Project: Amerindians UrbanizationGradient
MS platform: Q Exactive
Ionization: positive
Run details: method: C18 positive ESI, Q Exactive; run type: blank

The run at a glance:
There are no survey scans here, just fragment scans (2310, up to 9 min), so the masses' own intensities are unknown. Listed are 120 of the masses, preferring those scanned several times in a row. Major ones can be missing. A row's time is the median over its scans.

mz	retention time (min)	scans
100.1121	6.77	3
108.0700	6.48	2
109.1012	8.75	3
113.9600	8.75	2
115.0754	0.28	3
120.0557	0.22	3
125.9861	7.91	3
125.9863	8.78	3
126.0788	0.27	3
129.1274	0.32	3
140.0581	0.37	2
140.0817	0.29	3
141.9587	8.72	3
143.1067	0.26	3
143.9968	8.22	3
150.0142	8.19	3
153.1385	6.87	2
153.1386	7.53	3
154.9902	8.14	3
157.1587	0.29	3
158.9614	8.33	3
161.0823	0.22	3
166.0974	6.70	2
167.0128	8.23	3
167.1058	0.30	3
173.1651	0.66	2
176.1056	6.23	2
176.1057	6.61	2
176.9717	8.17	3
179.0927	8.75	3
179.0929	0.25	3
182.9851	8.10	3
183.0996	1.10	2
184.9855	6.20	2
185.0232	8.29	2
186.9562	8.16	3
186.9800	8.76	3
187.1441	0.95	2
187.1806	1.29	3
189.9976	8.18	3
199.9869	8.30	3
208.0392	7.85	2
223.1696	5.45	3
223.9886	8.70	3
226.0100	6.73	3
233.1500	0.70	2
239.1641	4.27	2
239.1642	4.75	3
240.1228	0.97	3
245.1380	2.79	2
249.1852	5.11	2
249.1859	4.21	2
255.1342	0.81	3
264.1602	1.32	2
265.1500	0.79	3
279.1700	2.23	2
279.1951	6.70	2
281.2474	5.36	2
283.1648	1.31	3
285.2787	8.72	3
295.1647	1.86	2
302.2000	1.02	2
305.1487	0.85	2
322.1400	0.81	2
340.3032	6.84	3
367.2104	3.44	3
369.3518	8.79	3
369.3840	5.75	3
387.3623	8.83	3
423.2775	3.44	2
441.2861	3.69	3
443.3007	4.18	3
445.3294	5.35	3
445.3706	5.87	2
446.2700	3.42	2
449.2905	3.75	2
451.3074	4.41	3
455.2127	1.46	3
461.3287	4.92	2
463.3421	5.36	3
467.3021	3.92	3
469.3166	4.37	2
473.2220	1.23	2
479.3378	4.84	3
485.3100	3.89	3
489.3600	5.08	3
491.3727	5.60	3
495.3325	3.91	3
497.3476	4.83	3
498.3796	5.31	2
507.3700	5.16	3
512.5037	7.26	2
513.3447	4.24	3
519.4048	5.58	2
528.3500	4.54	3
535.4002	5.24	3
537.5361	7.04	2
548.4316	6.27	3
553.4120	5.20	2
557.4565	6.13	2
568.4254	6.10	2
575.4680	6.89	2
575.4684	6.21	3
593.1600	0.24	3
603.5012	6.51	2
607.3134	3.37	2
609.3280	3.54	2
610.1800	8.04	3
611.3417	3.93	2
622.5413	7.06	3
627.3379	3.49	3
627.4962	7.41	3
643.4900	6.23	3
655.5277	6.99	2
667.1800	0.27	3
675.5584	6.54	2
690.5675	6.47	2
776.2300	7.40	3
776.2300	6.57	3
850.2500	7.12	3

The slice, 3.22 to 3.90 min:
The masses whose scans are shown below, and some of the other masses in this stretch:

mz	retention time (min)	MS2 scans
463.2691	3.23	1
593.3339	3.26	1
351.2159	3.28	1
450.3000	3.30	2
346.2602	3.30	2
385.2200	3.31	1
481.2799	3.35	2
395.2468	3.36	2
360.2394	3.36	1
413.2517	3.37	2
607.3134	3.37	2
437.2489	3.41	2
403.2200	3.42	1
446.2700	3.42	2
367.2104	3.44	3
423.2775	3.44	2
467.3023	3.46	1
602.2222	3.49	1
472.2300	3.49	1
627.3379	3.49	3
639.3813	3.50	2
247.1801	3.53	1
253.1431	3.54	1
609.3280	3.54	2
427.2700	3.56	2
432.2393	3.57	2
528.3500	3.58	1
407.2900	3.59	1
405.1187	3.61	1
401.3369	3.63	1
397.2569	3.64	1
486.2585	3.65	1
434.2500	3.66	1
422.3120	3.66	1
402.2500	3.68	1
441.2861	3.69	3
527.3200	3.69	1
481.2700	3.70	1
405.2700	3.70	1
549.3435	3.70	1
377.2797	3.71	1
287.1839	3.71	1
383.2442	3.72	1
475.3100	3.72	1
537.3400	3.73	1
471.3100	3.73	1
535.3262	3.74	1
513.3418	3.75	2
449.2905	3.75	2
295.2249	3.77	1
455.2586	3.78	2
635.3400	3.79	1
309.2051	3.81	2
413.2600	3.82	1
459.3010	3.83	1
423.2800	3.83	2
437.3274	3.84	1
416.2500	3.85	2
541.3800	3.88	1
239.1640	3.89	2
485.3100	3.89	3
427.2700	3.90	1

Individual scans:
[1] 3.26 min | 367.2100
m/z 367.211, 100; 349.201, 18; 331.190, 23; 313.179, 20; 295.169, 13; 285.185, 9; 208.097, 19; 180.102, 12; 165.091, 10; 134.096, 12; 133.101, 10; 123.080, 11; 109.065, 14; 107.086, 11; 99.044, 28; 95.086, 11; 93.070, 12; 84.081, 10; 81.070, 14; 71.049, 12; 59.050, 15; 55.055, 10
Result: Losses from the precursor: H2O to 349.201, 2 H2O to 331.190, 3 H2O to 313.179. Small ions: 134.096 C9H12N+, 107.086 C8H11+, 95.086 C7H11+, 93.070 C7H9+, 84.081 C5H10N+, 81.070 C6H9+, 71.049 C4H7O+, 59.050 C3H7O+, 55.055 C4H7+. Commonly read as 84.081 (lysine or pipecolate immonium), though other structures fit. No formula scored well. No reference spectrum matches.

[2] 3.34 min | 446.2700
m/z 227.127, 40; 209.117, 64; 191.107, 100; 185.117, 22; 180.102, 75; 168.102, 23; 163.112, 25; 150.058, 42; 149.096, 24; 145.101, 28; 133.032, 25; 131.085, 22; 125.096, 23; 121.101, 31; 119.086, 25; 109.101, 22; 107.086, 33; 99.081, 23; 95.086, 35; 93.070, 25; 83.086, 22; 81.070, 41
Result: Small ions: 145.101 C11H13+, 131.085 C10H11+, 119.086 C9H11+, 109.101 C8H13+, 107.086 C8H11+, 95.086 C7H11+, 93.070 C7H9+, 83.086 C6H11+, 81.070 C6H9+. Tentative formulas, best first: C26H40NO3S+, score 0.10. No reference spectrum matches.

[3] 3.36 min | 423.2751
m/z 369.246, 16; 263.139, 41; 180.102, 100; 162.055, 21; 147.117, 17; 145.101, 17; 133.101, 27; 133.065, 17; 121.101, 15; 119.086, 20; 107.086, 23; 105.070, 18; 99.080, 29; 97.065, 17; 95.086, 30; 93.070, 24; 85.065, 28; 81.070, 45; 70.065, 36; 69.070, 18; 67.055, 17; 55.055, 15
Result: Small ions: 147.117 C11H15+, 145.101 C11H13+, 119.086 C9H11+, 107.086 C8H11+, 105.070 C8H9+, 95.086 C7H11+, 93.070 C7H9+, 81.070 C6H9+, 70.065 C4H8N+, 69.070 C5H9+, 67.055 C5H7+, 55.055 C4H7+. Commonly read as 70.065 (proline immonium), though other structures fit. No formula scored well. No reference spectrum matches.

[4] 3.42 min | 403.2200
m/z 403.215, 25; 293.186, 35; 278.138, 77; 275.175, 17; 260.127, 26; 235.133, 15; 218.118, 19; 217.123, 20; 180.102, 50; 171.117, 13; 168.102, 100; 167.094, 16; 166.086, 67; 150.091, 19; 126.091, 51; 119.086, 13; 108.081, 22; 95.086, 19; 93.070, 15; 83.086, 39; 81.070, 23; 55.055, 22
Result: Small ions: 171.117 C13H15+, 119.086 C9H11+, 108.081 C7H10N+, 95.086 C7H11+, 93.070 C7H9+, 83.086 C6H11+, 81.070 C6H9+, 55.055 C4H7+. No formula scored well. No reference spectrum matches.

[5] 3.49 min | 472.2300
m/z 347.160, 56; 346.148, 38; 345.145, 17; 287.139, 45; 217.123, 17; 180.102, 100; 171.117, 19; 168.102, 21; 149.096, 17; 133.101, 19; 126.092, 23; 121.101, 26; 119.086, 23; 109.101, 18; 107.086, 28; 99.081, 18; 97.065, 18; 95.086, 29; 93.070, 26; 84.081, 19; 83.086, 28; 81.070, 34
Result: Small ions: 171.117 C13H15+, 119.086 C9H11+, 109.101 C8H13+, 107.086 C8H11+, 95.086 C7H11+, 93.070 C7H9+, 84.081 C5H10N+, 83.086 C6H11+, 81.070 C6H9+. Commonly read as 84.081 (lysine or pipecolate immonium), though other structures fit. No formula scored well. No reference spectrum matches.

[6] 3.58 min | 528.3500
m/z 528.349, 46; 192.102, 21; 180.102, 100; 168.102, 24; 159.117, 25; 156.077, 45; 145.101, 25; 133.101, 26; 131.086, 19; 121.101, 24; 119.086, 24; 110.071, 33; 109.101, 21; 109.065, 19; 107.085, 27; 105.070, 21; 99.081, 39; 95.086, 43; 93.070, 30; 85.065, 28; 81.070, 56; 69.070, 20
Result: Small ions: 159.117 C12H15+, 145.101 C11H13+, 131.086 C10H11+, 119.086 C9H11+, 109.101 C8H13+, 107.085 C8H11+, 105.070 C8H9+, 95.086 C7H11+, 93.070 C7H9+, 81.070 C6H9+, 69.070 C5H9+. No formula scored well. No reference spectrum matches.

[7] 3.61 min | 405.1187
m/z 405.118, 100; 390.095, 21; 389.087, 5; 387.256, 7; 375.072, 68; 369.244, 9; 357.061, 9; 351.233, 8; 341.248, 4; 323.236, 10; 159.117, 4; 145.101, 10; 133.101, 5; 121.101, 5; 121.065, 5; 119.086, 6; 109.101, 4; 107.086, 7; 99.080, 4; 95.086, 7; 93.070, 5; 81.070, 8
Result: Ion C20H21O9+, likely [M+H]+ of C20H20O9; structure open.
Peaks: m/z 405.118 C20H21O9+ (precursor); m/z 390.095 C19H18O9+•; m/z 389.087 C19H17O9+ (loss of CH4); m/z 375.072 C18H15O9+ (loss of C2H6); m/z 357.061 C18H13O8+; m/z 159.117 C12H15+; m/z 145.101 C11H13+; m/z 121.065 C8H9O+; m/z 119.086 C9H11+; m/z 109.101 C8H13+; m/z 107.086 C8H11+; m/z 99.080 C6H11O+; m/z 95.086 C7H11+; m/z 93.070 C7H9+; m/z 81.070 C6H9+

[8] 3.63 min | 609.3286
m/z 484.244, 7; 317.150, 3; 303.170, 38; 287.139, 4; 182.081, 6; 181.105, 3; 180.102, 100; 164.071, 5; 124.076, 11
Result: Ion C33H45N4O7+, likely [M+H]+ of C33H44N4O7; structure open.
Peaks: m/z 484.244 C26H34N3O6+; m/z 303.170 C17H23N2O3+; m/z 287.139 C16H19N2O3+; m/z 182.081 C9H12NO3+; m/z 180.102 C10H14NO2+; m/z 164.071 C9H10NO2+; m/z 124.076 C7H10NO+

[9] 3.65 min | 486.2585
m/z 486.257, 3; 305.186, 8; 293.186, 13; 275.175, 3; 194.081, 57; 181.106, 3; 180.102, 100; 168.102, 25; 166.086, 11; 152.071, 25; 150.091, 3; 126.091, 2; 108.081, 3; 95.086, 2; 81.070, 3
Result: Ion C26H36N3O6+, likely [M+H]+ of C26H35N3O6; structure open.
Chance of each structure for C26H35N3O6 [M+H]+: 0.12 CCC1C(=O)NC(Cc2[nH]c(Cc3[nH]c(C=O)c(C)c3CCC(=O)O)c(CCC(=O)O)c2C)C1C (in silico); 0.88 not listed
Peaks: m/z 486.257 C26H36N3O6+ (precursor); m/z 305.186 C17H25N2O3+; m/z 293.186 C16H25N2O3+; m/z 194.081 C10H12NO3+; m/z 180.102 C10H14NO2+; m/z 168.102 C9H14NO2+; m/z 166.086 C9H12NO2+; m/z 152.071 C8H10NO2+

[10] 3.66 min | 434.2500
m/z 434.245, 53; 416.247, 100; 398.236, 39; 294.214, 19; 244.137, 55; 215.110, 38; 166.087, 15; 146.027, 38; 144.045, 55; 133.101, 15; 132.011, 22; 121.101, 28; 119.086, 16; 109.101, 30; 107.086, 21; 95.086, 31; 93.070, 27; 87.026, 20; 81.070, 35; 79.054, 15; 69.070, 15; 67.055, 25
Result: Small ions: 119.086 C9H11+, 109.101 C8H13+, 107.086 C8H11+, 95.086 C7H11+, 93.070 C7H9+, 81.070 C6H9+, 79.054 C6H7+, 69.070 C5H9+, 67.055 C5H7+. No formula scored well. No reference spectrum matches.

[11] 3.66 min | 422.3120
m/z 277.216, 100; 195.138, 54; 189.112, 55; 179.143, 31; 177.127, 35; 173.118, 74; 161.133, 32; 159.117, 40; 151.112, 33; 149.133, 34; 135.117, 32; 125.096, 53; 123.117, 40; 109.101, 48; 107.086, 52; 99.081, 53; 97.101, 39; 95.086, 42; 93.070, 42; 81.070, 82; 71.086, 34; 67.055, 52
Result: Likely the lipid MG 18:1;O3 (C21H40O7, [M+NH4]+).
Peaks: m/z 277.216 C18H29O2+; m/z 195.138 C12H19O2+; m/z 189.112 C9H17O4+; m/z 179.143 C12H19O+; m/z 177.127 C12H17O+; m/z 173.118 C9H17O3+; m/z 161.133 C12H17+; m/z 159.117 C12H15+; m/z 151.112 C10H15O+; m/z 149.133 C11H17+; m/z 135.117 C10H15+; m/z 125.096 C8H13O+; m/z 123.117 C9H15+; m/z 109.101 C8H13+; m/z 107.086 C8H11+; m/z 99.081 C6H11O+; m/z 97.101 C7H13+; m/z 95.086 C7H11+; m/z 93.070 C7H9+; m/z 81.070 C6H9+; m/z 71.086 C5H11+; m/z 67.055 C5H7+

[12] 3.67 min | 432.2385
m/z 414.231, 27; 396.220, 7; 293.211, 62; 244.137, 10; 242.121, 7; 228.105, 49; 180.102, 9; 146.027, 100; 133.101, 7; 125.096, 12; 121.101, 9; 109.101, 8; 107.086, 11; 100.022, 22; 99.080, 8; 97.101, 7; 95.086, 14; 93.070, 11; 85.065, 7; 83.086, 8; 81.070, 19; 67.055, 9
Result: Ion C21H38NO6S+, likely [M+H]+ of C21H37NO6S; structure open.
Peaks: m/z 414.231 C21H36NO5S+ (loss of H2O); m/z 396.220 C21H34NO4S+ (loss of 2 H2O); m/z 293.211 C18H29O3+; m/z 244.137 C12H22NO2S+; m/z 242.121 C12H20NO2S+; m/z 228.105 C11H18NO2S+; m/z 180.102 C10H14NO2+; m/z 146.027 C5H8NO2S+; m/z 125.096 C8H13O+; m/z 109.101 C8H13+; m/z 107.086 C8H11+; m/z 100.022 C4H6NS+; m/z 99.080 C6H11O+; m/z 97.101 C7H13+; m/z 95.086 C7H11+; m/z 93.070 C7H9+; m/z 85.065 C5H9O+; m/z 83.086 C6H11+; m/z 81.070 C6H9+; m/z 67.055 C5H7+

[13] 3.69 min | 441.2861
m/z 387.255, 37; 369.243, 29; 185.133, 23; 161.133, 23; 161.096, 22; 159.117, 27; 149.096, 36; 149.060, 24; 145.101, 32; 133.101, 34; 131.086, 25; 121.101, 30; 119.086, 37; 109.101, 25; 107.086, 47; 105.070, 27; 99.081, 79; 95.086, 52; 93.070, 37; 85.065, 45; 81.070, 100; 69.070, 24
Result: C24H41O7+ fits the precursor's mass; [M+H]+ of C24H40O7. Structure not assigned.
Peaks: m/z 387.255 C24H35O4+ (loss of 3 H2O); m/z 369.243 C24H33O3+; m/z 185.133 C14H17+; m/z 161.133 C12H17+; m/z 161.096 C11H13O+; m/z 159.117 C12H15+; m/z 149.096 C10H13O+; m/z 149.060 C9H9O2+; m/z 145.101 C11H13+; m/z 131.086 C10H11+; m/z 119.086 C9H11+; m/z 109.101 C8H13+; m/z 107.086 C8H11+; m/z 105.070 C8H9+; m/z 99.081 C6H11O+; m/z 95.086 C7H11+; m/z 93.070 C7H9+; m/z 85.065 C5H9O+; m/z 81.070 C6H9+; m/z 69.070 C5H9+

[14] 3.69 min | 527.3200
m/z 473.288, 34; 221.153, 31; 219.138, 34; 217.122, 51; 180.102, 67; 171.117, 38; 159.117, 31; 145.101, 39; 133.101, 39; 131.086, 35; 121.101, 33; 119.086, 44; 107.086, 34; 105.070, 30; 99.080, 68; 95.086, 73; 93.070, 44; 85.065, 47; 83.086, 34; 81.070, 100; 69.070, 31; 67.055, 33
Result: Losses from the precursor: 3 H2O to 473.288. Small ions: 171.117 C13H15+, 159.117 C12H15+, 145.101 C11H13+, 131.086 C10H11+, 119.086 C9H11+, 107.086 C8H11+, 105.070 C8H9+, 95.086 C7H11+, 93.070 C7H9+, 83.086 C6H11+, 81.070 C6H9+, 69.070 C5H9+, 67.055 C5H7+. Tentative formulas, best first: C28H47O9+, score 0.47. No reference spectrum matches.

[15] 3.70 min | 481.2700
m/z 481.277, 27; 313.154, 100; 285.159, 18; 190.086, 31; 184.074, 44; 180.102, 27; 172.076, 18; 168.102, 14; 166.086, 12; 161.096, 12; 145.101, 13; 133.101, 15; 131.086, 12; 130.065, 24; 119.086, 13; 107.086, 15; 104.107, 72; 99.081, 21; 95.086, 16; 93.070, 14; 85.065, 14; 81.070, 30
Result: Small ions: 145.101 C11H13+, 131.086 C10H11+, 130.065 C9H8N+, 119.086 C9H11+, 107.086 C8H11+, 104.107 C5H14NO+, 95.086 C7H11+, 93.070 C7H9+, 81.070 C6H9+. Commonly read as 130.065 (indole methylene), 104.107 (choline), though other structures fit. Tentative formulas, best first: C28H37N2O5+, score 0.31. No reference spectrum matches.

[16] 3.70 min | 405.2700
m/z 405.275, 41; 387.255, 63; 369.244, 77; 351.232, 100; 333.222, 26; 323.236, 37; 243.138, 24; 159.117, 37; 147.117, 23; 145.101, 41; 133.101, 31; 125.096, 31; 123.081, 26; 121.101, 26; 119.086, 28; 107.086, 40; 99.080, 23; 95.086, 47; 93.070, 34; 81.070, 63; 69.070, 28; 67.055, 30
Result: Small ions: 159.117 C12H15+, 147.117 C11H15+, 145.101 C11H13+, 119.086 C9H11+, 107.086 C8H11+, 95.086 C7H11+, 93.070 C7H9+, 81.070 C6H9+, 69.070 C5H9+, 67.055 C5H7+. No formula scored well. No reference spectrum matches.

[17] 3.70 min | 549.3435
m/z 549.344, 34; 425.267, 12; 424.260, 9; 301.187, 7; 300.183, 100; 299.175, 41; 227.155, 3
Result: Tentative composition C32H45N4O4+. Another ion of the same compound would help confirm this.
Peaks: m/z 549.344 C32H45N4O4+ (precursor); m/z 425.267 C27H37O4+; m/z 424.260 C25H34N3O3+; m/z 300.183 C18H24N2O2+•; m/z 299.175 C18H23N2O2+

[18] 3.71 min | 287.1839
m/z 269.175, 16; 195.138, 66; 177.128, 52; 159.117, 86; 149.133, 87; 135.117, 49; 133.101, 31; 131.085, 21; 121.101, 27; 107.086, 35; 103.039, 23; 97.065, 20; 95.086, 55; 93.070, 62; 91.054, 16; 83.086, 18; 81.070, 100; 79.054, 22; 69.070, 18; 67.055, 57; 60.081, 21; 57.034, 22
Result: Ion formula C15H27O5+; adduct and structure open.
Peaks: m/z 269.175 C15H25O4+ (loss of H2O); m/z 195.138 C12H19O2+ (loss of C3H8O3); m/z 177.128 C12H17O+; m/z 159.117 C12H15+; m/z 149.133 C11H17+; m/z 135.117 C10H15+; m/z 131.085 C10H11+; m/z 107.086 C8H11+; m/z 103.039 C4H7O3+; m/z 97.065 C6H9O+; m/z 95.086 C7H11+; m/z 93.070 C7H9+; m/z 91.054 C7H7+; m/z 83.086 C6H11+; m/z 81.070 C6H9+; m/z 79.054 C6H7+; m/z 69.070 C5H9+; m/z 67.055 C5H7+; m/z 57.034 C3H5O+

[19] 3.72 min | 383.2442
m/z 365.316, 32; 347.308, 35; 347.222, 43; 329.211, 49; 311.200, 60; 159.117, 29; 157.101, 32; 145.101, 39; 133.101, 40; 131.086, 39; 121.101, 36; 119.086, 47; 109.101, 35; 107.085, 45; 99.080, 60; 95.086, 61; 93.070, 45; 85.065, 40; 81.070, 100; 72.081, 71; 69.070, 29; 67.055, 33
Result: Tentative composition C21H35O6+. Another ion of the same compound would help confirm this.
Peaks: m/z 347.222 C21H31O4+ (loss of 2 H2O); m/z 329.211 C21H29O3+ (loss of 3 H2O); m/z 311.200 C21H27O2+; m/z 159.117 C12H15+; m/z 157.101 C12H13+; m/z 145.101 C11H13+; m/z 131.086 C10H11+; m/z 119.086 C9H11+; m/z 109.101 C8H13+; m/z 107.085 C8H11+; m/z 99.080 C6H11O+; m/z 95.086 C7H11+; m/z 93.070 C7H9+; m/z 85.065 C5H9O+; m/z 81.070 C6H9+; m/z 69.070 C5H9+; m/z 67.055 C5H7+

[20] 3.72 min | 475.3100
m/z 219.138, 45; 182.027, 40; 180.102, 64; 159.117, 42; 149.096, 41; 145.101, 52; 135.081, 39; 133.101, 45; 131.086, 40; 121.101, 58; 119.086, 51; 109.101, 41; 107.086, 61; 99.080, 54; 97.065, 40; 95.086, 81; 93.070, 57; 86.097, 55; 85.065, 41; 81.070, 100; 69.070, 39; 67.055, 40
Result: Small ions: 159.117 C12H15+, 145.101 C11H13+, 131.086 C10H11+, 119.086 C9H11+, 109.101 C8H13+, 107.086 C8H11+, 95.086 C7H11+, 93.070 C7H9+, 86.097 C5H12N+, 81.070 C6H9+, 69.070 C5H9+, 67.055 C5H7+. Commonly read as 86.097 (leucine or isoleucine immonium), though other structures fit. No formula scored well. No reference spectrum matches.

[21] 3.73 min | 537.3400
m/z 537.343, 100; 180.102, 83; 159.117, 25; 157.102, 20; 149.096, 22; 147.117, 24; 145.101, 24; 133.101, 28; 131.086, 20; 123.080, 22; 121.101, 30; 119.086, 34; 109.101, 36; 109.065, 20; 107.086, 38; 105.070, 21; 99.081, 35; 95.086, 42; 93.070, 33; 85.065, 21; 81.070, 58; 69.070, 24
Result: Small ions: 159.117 C12H15+, 157.102 C12H13+, 147.117 C11H15+, 145.101 C11H13+, 131.086 C10H11+, 119.086 C9H11+, 109.101 C8H13+, 107.086 C8H11+, 105.070 C8H9+, 95.086 C7H11+, 93.070 C7H9+, 81.070 C6H9+, 69.070 C5H9+. No formula scored well. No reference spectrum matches.

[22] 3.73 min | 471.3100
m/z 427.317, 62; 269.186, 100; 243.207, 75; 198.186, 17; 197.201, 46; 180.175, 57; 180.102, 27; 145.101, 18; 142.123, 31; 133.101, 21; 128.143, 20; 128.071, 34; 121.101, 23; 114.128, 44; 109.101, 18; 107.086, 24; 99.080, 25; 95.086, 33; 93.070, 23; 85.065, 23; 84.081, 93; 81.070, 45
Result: Small ions: 145.101 C11H13+, 128.143 C8H18N+, 114.128 C7H16N+, 109.101 C8H13+, 107.086 C8H11+, 95.086 C7H11+, 93.070 C7H9+, 84.081 C5H10N+, 81.070 C6H9+. Commonly read as 84.081 (lysine or pipecolate immonium), though other structures fit. No formula scored well. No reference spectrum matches.

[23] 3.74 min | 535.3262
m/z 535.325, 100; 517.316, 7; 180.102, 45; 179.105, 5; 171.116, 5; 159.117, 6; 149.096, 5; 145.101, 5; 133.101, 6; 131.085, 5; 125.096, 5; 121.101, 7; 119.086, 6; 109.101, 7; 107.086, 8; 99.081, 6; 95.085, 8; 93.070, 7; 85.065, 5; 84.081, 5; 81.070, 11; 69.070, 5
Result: Losses from the precursor: H2O to 517.316. Small ions: 171.116 C13H15+, 159.117 C12H15+, 145.101 C11H13+, 131.085 C10H11+, 119.086 C9H11+, 109.101 C8H13+, 107.086 C8H11+, 95.085 C7H11+, 93.070 C7H9+, 84.081 C5H10N+, 81.070 C6H9+, 69.070 C5H9+. No formula scored well. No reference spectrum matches.

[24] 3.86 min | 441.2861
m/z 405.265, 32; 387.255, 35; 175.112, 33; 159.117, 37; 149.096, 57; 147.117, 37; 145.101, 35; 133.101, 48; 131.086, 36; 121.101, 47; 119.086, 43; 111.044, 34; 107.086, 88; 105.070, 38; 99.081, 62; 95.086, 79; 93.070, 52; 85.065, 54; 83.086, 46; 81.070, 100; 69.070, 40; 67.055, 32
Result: Level 3: related to the [M+H]+ ion of 2-[(E)-11-hydroxy-6-(hydroxymethyl)-2,4,8,10-tetramethyldodec-2-enylidene]-4-methylpentanedioic acid, CC(=CC(C)CC(CO)CC(C)CC(C)C(C)O)C=C(CC(C)C(=O)O)C(=O)O, with +CO (+27.9949 Da). 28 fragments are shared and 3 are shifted. Formula C24H40O7, [M+H]+. The link is tentative.
Peaks: m/z 175.112 C12H15O+; m/z 159.117 C12H15+; m/z 149.096 C10H13O+; m/z 147.117 C11H15+; m/z 145.101 C11H13+; m/z 131.086 C10H11+; m/z 119.086 C9H11+; m/z 107.086 C8H11+; m/z 105.070 C8H9+; m/z 99.081 C6H11O+; m/z 95.086 C7H11+; m/z 93.070 C7H9+; m/z 85.065 C5H9O+; m/z 83.086 C6H11+; m/z 81.070 C6H9+; m/z 69.070 C5H9+; m/z 67.055 C5H7+

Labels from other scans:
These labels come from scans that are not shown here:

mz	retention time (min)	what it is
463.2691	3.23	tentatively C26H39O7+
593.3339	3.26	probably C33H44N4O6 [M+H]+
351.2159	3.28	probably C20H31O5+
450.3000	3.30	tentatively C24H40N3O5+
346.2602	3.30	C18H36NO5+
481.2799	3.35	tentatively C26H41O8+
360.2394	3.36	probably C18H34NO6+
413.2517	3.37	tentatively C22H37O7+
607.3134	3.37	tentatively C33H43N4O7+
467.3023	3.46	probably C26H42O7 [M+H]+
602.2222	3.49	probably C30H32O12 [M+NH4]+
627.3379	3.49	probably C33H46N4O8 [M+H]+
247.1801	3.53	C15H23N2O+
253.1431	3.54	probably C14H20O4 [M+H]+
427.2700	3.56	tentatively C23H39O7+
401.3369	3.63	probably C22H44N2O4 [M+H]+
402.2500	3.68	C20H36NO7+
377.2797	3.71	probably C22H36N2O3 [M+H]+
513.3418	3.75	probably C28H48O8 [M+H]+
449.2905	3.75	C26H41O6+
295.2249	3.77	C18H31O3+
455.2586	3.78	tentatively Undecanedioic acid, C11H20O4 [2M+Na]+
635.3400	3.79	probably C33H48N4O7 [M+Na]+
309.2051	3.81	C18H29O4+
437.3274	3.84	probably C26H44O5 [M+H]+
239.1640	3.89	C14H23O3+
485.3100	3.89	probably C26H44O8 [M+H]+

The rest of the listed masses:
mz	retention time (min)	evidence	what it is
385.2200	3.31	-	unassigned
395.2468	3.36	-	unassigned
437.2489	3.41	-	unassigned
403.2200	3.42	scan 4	unassigned
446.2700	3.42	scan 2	unassigned
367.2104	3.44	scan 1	unassigned
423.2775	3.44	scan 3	unassigned
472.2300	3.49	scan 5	unassigned
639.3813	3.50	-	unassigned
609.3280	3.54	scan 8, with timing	probably [M+H-H2O]+ of the molecule that gives 627.3379 (C33H46N4O8)
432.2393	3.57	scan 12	probably C21H37NO6S [M+H]+
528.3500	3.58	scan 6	unassigned
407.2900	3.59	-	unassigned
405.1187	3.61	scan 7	probably C20H20O9 [M+H]+
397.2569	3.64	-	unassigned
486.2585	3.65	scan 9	probably C26H35N3O6 [M+H]+
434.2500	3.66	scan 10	unassigned
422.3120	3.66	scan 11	likely MG 18:1;O3, C21H40O7 [M+NH4]+
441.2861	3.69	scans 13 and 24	probably C24H40O7 [M+H]+
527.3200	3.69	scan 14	unassigned
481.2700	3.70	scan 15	unassigned
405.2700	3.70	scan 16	unassigned
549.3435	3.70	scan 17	tentatively C32H45N4O4+
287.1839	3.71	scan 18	C15H27O5+
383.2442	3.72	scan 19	tentatively C21H35O6+
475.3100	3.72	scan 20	unassigned
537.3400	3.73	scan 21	unassigned
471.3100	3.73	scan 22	unassigned
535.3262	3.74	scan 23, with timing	probably [M+Na]+ of the molecule that gives 513.3418 (C28H48O8)
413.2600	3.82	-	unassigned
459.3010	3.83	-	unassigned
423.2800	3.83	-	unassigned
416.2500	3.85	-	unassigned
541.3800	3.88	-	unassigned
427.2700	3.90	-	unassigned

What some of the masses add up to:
- At 3.49 min, 2 masses probably come from one molecule, C33H46N4O8: 627.3379 [M+H]+ and 609.3280 [M+H-H2O]+.
- At 3.75 min, 2 masses probably come from one molecule, C28H48O8: 513.3418 [M+H]+ and 535.3262 [M+Na]+.